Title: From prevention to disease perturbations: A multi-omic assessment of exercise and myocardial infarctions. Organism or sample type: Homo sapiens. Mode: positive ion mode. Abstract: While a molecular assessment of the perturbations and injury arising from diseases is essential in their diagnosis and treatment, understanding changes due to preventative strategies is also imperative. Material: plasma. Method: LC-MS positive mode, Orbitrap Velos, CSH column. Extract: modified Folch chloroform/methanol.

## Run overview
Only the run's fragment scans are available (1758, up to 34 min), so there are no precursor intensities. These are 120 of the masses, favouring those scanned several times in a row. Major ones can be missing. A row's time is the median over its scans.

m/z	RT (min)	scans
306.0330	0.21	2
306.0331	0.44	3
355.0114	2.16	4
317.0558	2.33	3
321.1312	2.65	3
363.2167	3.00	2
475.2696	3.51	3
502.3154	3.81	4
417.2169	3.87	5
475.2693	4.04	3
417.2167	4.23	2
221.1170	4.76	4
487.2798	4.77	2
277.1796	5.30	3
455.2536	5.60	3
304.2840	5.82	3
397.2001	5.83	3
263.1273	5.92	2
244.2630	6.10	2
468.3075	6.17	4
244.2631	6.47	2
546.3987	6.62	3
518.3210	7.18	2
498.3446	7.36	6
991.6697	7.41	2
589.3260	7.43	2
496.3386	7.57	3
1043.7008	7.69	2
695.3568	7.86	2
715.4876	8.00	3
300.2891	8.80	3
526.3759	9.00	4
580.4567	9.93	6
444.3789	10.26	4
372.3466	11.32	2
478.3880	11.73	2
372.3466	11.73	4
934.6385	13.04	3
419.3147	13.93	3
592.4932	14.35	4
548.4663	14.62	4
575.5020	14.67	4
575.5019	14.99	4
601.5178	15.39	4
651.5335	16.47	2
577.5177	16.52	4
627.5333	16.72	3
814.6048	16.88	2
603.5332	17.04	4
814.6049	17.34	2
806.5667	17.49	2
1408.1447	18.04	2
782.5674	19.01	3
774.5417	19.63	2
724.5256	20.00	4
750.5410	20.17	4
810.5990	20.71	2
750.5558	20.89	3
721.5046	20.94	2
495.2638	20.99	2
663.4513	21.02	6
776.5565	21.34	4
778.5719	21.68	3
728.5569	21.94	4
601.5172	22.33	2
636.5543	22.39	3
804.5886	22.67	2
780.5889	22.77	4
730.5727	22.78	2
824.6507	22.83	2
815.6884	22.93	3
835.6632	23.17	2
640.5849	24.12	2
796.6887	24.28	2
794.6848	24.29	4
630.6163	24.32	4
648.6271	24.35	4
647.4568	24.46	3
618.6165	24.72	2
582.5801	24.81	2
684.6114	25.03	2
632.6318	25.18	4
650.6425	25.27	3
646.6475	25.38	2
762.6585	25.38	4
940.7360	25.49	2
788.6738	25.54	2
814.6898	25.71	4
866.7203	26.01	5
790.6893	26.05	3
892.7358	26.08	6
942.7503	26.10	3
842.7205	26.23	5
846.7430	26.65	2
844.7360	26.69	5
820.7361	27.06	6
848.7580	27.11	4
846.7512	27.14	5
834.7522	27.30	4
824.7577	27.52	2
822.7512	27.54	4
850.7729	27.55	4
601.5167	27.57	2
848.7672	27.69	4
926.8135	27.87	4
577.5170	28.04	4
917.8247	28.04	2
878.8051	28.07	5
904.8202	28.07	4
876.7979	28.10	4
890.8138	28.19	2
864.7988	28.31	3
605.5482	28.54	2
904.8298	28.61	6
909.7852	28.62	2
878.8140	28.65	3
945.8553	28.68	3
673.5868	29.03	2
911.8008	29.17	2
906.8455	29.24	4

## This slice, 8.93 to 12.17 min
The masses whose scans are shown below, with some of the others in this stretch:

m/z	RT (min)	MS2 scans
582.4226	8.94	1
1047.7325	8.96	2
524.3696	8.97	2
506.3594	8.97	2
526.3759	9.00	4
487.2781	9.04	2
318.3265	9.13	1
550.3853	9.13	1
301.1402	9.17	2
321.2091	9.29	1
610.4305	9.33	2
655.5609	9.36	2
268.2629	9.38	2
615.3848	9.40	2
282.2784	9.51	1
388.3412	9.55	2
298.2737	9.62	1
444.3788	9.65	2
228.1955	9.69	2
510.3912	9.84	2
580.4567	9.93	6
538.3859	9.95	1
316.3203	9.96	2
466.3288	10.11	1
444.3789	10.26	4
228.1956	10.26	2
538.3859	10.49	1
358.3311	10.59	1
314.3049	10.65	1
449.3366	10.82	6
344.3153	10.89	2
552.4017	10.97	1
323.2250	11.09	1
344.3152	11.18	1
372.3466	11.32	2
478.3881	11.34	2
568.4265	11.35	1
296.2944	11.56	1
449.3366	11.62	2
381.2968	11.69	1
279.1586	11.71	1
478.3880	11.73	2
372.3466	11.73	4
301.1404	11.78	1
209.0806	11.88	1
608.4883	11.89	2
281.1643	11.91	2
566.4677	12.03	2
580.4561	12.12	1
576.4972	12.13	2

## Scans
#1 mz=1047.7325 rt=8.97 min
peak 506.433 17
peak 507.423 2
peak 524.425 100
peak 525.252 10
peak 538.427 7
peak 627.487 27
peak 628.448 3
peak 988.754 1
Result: The ion is C52H109N2O14P2+. A better scan would help confirm this. Much of the strong signal is not assigned to this ion.

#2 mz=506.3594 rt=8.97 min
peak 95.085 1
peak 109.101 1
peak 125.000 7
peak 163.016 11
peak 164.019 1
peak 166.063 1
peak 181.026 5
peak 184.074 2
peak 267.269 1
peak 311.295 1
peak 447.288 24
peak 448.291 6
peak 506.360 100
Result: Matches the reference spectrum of LPC O-18:2: C26H52NO6P, ion [M+H]+.
Peak formulas, by exact mass:
- m/z 125.000 C2H6O4P+
- m/z 163.016 C5H8O4P+
- m/z 181.026 C5H10O5P+
- m/z 184.074 C5H15NO4P+
- m/z 447.288 C23H44O6P+ loss of C3H9N
- m/z 506.360 C26H53NO6P+ (precursor)

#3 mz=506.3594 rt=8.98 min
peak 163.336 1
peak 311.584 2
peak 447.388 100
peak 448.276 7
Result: The ion is C26H53NO6P+. A better scan would help confirm this.

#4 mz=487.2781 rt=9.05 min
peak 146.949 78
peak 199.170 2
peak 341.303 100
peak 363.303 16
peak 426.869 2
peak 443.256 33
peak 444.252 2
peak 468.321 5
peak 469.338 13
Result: Ion formula probably C23H45NaO7P+. A better scan would help confirm this.

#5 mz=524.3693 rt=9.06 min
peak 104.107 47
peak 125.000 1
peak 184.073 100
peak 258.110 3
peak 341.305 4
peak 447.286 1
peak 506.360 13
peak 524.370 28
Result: [M+H]+ of LPC 18:0, C26H54NO7P (rule-based lipid annotation).
Peak formulas, by exact mass:
- m/z 104.107 C5H14NO+
- m/z 184.073 C5H15NO4P+
- m/z 506.360 C26H53NO6P+ loss of H2O
- m/z 524.370 C26H55NO7P+ (precursor)

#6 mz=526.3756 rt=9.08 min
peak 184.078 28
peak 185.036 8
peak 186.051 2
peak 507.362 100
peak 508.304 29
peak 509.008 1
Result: Ion formula probably C26H55NO7P+. What was isolated is the M+2 isotope of that ion.

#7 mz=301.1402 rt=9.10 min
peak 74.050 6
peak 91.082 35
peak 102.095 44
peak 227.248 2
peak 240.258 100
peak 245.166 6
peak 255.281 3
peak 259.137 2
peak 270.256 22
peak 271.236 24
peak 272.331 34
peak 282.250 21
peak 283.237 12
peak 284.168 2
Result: Ion formula probably C16H22NaO4+. Much of the strong signal is not assigned to this ion.

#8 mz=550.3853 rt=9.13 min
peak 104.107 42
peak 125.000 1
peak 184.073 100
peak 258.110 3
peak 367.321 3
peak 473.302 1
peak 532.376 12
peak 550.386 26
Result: Lipid: LPC 20:1 (C28H56NO7P, [M+H]+). The chain is known only by its carbons and double bonds.
Peak formulas, by exact mass:
- m/z 104.107 C5H14NO+
- m/z 184.073 C5H15NO4P+
- m/z 532.376 C28H55NO6P+ loss of H2O
- m/z 550.386 C28H57NO7P+ (precursor)

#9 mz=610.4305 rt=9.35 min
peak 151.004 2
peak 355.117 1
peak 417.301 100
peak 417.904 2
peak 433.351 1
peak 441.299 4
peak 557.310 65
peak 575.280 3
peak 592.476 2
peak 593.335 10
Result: The ion is C34H60NO8+. A better scan would help confirm this.

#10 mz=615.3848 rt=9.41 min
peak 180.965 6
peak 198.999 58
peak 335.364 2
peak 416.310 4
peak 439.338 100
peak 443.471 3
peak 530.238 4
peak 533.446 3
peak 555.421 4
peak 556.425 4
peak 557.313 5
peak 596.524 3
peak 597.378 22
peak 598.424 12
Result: Ion formula probably C34H56NaO8+.
Peak formulas, by exact mass:
- m/z 439.338 C24H48NaO5+
- m/z 597.378 C34H54NaO7+ loss of H2O

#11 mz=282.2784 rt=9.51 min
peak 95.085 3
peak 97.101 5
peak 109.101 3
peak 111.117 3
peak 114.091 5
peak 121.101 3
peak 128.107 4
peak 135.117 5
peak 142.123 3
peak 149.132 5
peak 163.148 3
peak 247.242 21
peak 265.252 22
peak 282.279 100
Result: A weak lead: FA 18:1 amide, C18H35NO, [M+H]+.
Peak formulas, by exact mass:
- m/z 95.085 C7H11+
- m/z 97.101 C7H13+
- m/z 109.101 C8H13+
- m/z 111.117 C8H15+
- m/z 114.091 C6H12NO+
- m/z 121.101 C9H13+
- m/z 128.107 C7H14NO+
- m/z 135.117 C10H15+
- m/z 142.123 C8H16NO+
- m/z 149.132 C11H17+
- m/z 247.242 C18H31+ loss of H2O + NH3
- m/z 265.252 C18H33O+ loss of NH3
- m/z 282.279 C18H36NO+ (precursor)

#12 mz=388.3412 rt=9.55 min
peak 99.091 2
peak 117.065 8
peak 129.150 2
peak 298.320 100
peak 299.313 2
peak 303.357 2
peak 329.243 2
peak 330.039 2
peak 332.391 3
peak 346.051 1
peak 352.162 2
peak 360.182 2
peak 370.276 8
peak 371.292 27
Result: Ion formula probably C22H46NO4+. A better scan would help confirm this. Much of the strong signal is not assigned to this ion.

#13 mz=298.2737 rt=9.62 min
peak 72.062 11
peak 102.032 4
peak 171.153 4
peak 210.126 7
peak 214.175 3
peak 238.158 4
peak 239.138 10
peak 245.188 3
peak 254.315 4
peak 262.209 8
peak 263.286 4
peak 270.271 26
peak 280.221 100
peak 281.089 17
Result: Ion formula probably C18H36NO2+. Much of the strong signal is not assigned to this ion.

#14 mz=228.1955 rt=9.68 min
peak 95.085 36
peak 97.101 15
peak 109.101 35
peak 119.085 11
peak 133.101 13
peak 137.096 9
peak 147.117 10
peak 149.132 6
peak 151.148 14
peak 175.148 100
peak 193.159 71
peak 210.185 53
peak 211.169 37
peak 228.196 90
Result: The ion is C13H26NO2+. Likely class: Fatty Acyls.
Peak formulas, by exact mass:
- m/z 95.085 C7H11+
- m/z 97.101 C7H13+
- m/z 109.101 C8H13+
- m/z 119.085 C9H11+
- m/z 133.101 C10H13+
- m/z 147.117 C11H15+
- m/z 149.132 C11H17+
- m/z 151.148 C11H19+ loss of C2H7NO2
- m/z 175.148 C13H19+ loss of 2 H2O + NH3
- m/z 193.159 C13H21O+ loss of H2O + NH3
- m/z 210.185 C13H24NO+ loss of H2O
- m/z 211.169 C13H23O2+ loss of NH3
- m/z 228.196 C13H26NO2+ (precursor)

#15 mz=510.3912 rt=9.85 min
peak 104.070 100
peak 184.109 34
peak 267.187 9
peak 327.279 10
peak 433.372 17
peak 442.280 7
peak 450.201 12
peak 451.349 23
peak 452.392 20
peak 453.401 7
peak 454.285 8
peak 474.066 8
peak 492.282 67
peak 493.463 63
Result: Ion formula probably C26H57NO6P+.

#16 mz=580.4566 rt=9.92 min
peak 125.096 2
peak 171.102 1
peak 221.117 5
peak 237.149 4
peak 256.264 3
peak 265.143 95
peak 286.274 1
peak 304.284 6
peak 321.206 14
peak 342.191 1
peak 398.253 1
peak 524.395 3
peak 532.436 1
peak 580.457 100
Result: Ion formula probably C34H62NO6+. A better scan would help confirm this.
Peak formulas, by exact mass:
- m/z 221.117 C13H17O3+
- m/z 237.149 C14H21O3+
- m/z 265.143 C15H21O4+
- m/z 304.284 C17H38NO3+
- m/z 321.206 C19H29O4+
- m/z 580.457 C34H62NO6+ (precursor)

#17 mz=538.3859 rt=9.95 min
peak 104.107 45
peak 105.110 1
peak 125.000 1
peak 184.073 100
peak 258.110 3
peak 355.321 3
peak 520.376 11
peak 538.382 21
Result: [M+H]+ of LPC 19:0, C27H56NO7P (rule-based lipid annotation).
Peak formulas, by exact mass:
- m/z 104.107 C5H14NO+
- m/z 184.073 C5H15NO4P+
- m/z 520.376 C27H55NO6P+ loss of H2O
- m/z 538.382 C27H57NO7P+ (precursor)

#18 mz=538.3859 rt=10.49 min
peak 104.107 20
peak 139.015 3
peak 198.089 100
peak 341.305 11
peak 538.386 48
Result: Ion C27H57NO7P+, likely [M+H]+ of C27H56NO7P; structure open.
Structure candidates, most likely first:
- 0.07 CCCCCCCCCCCCCCCCOCC(COP(=O)([O-])OCCC[N+](C)(C)C)OC(C)=O as [M+H]+
- 0.04 CCCCCCCCCCCCCCCCOCC(COP(=O)(OC)OCC[N+](C)(C)C)OC(C)=O as [M]+
- 0.04 CCCCCCCCCCCCCCCCCC(=O)OCC(O)COP(=O)([O-])OCCC[N+](C)(C)C as [M+H]+
- 0.85 none of these
Peak formulas, by exact mass:
- m/z 104.107 C5H14NO+
- m/z 198.089 C6H17NO4P+
- m/z 341.305 C21H41O3+
- m/z 538.386 C27H57NO7P+ (precursor)

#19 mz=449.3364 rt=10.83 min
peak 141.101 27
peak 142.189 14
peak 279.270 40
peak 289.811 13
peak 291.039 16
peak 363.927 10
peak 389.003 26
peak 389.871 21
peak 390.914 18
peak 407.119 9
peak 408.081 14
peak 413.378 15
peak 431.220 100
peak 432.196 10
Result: Ion formula probably C26H45N2O4+. A better scan would help confirm this. Much of the strong signal is not assigned to this ion.

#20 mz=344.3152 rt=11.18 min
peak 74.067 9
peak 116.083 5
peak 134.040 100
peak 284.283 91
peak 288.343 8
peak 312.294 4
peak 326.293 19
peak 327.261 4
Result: Ion formula probably C20H42NO3+.

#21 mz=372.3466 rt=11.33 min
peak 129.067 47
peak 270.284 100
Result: The ion is C22H46NO3+. A better scan would help confirm this. Much of the strong signal is not assigned to this ion.

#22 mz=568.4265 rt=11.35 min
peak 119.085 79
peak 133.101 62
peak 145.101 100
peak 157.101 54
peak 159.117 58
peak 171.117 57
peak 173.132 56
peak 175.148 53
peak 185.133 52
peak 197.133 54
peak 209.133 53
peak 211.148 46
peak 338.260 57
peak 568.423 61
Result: Fragments with one fitting formula: 173.132 C13H17+, 171.117 C13H15+, 159.117 C12H15+, 157.101 C12H13+, 145.101 C11H13+, 133.101 C10H13+, 119.085 C9H11+. Tentative formulas, best first: C36H59NO2P+ 0.17.

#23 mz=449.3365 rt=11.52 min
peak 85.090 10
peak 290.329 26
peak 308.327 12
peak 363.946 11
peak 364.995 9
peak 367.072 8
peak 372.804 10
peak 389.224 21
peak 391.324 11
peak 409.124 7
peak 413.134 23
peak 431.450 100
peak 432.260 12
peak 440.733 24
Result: Ion formula probably C26H45N2O4+. A better scan would help confirm this. Much of the strong signal is not assigned to this ion.

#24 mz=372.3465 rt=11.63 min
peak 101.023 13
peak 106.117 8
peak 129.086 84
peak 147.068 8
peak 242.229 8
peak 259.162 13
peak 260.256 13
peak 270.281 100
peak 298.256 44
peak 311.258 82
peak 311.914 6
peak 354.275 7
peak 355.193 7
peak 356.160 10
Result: Ion formula probably C22H46NO3+. Much of the strong signal is not assigned to this ion.

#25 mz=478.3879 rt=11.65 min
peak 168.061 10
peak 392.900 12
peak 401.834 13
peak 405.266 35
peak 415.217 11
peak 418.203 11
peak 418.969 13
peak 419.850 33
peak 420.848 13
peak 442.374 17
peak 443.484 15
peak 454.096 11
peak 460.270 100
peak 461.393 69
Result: Ion formula probably C29H52NO4+. A better scan would help confirm this. Much of the strong signal is not assigned to this ion.

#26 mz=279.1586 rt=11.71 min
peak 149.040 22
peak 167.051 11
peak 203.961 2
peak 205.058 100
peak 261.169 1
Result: Ion formula probably C16H23O4+. Much of the strong signal is not assigned to this ion.

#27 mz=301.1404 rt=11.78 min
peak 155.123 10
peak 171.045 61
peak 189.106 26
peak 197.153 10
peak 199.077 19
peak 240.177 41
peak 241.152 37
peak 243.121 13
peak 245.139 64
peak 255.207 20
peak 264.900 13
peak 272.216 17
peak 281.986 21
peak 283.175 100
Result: The ion is C16H22NaO4+. A better scan would help confirm this.

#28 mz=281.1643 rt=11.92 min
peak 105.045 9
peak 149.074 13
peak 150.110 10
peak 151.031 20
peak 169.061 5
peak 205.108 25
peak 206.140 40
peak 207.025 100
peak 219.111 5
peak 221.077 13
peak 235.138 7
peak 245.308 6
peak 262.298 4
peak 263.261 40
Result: Fragments with one fitting formula: 105.045 C6H5N2+.

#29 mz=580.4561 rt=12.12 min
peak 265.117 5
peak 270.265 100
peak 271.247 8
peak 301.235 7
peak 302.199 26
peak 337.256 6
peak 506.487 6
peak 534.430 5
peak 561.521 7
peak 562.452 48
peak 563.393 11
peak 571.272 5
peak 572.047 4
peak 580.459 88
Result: Ion formula probably C34H62NO6+.

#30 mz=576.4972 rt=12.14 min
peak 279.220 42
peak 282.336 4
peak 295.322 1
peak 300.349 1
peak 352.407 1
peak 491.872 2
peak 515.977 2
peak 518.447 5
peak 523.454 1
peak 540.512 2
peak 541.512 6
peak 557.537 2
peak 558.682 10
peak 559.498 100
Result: Ion formula probably C36H66NO4+. A better scan would help confirm this.

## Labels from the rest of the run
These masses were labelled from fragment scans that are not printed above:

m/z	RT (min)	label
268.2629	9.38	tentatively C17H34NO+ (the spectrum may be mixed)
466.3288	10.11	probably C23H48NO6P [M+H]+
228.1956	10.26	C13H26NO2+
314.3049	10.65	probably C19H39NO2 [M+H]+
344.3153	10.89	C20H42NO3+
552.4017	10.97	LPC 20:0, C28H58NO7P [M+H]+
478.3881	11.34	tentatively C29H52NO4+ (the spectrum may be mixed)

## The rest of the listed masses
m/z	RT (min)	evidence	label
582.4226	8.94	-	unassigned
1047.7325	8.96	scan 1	probably C52H109N2O14P2+ (the spectrum may be mixed)
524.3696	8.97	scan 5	LPC 18:0, C26H54NO7P [M+H]+
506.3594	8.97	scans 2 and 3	putatively LPC O-18:2, C26H52NO6P [M+H]+
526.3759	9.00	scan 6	perhaps an isotope peak of C26H55NO7P+
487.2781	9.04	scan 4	tentatively C23H45NaO7P+
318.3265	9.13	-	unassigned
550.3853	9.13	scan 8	LPC 20:1, C28H56NO7P [M+H]+
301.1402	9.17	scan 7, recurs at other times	tentatively C16H22NaO4+ (the spectrum may be mixed) (perhaps background, or a peak's tail)
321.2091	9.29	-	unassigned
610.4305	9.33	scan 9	probably C34H60NO8+
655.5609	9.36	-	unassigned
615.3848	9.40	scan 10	tentatively C34H56NaO8+
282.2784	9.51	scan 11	tentatively FA 18:1 amide, C18H35NO [M+H]+, usually a lab contaminant
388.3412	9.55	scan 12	tentatively C22H46NO4+ (the spectrum may be mixed)
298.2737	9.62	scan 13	tentatively C18H36NO2+ (the spectrum may be mixed)
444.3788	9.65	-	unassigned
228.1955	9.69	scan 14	C13H26NO2+
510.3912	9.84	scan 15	tentatively C26H57NO6P+
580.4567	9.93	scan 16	tentatively C34H62NO6+
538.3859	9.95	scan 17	LPC 19:0, C27H56NO7P [M+H]+
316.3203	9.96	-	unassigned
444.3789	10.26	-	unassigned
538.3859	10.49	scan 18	probably C27H56NO7P [M+H]+
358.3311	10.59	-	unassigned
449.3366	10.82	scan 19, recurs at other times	tentatively C26H45N2O4+ (the spectrum may be mixed) (perhaps background, or a peak's tail)
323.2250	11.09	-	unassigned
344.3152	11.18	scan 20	tentatively C20H42NO3+
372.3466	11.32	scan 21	probably C22H46NO3+ (the spectrum may be mixed)
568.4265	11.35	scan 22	unassigned
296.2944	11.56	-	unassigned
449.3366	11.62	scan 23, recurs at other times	tentatively C26H45N2O4+ (the spectrum may be mixed) (perhaps background, or a peak's tail)
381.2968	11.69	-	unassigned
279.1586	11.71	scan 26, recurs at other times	tentatively C16H23O4+ (the spectrum may be mixed) (perhaps background, or a peak's tail)
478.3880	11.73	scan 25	tentatively C29H52NO4+ (the spectrum may be mixed)
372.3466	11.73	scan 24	tentatively C22H46NO3+ (the spectrum may be mixed)
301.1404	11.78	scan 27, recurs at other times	probably C16H22NaO4+ (perhaps background, or a peak's tail)
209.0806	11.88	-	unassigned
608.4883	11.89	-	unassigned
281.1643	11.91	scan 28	unassigned
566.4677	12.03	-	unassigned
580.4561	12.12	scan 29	tentatively C34H62NO6+
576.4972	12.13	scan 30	tentatively C36H66NO4+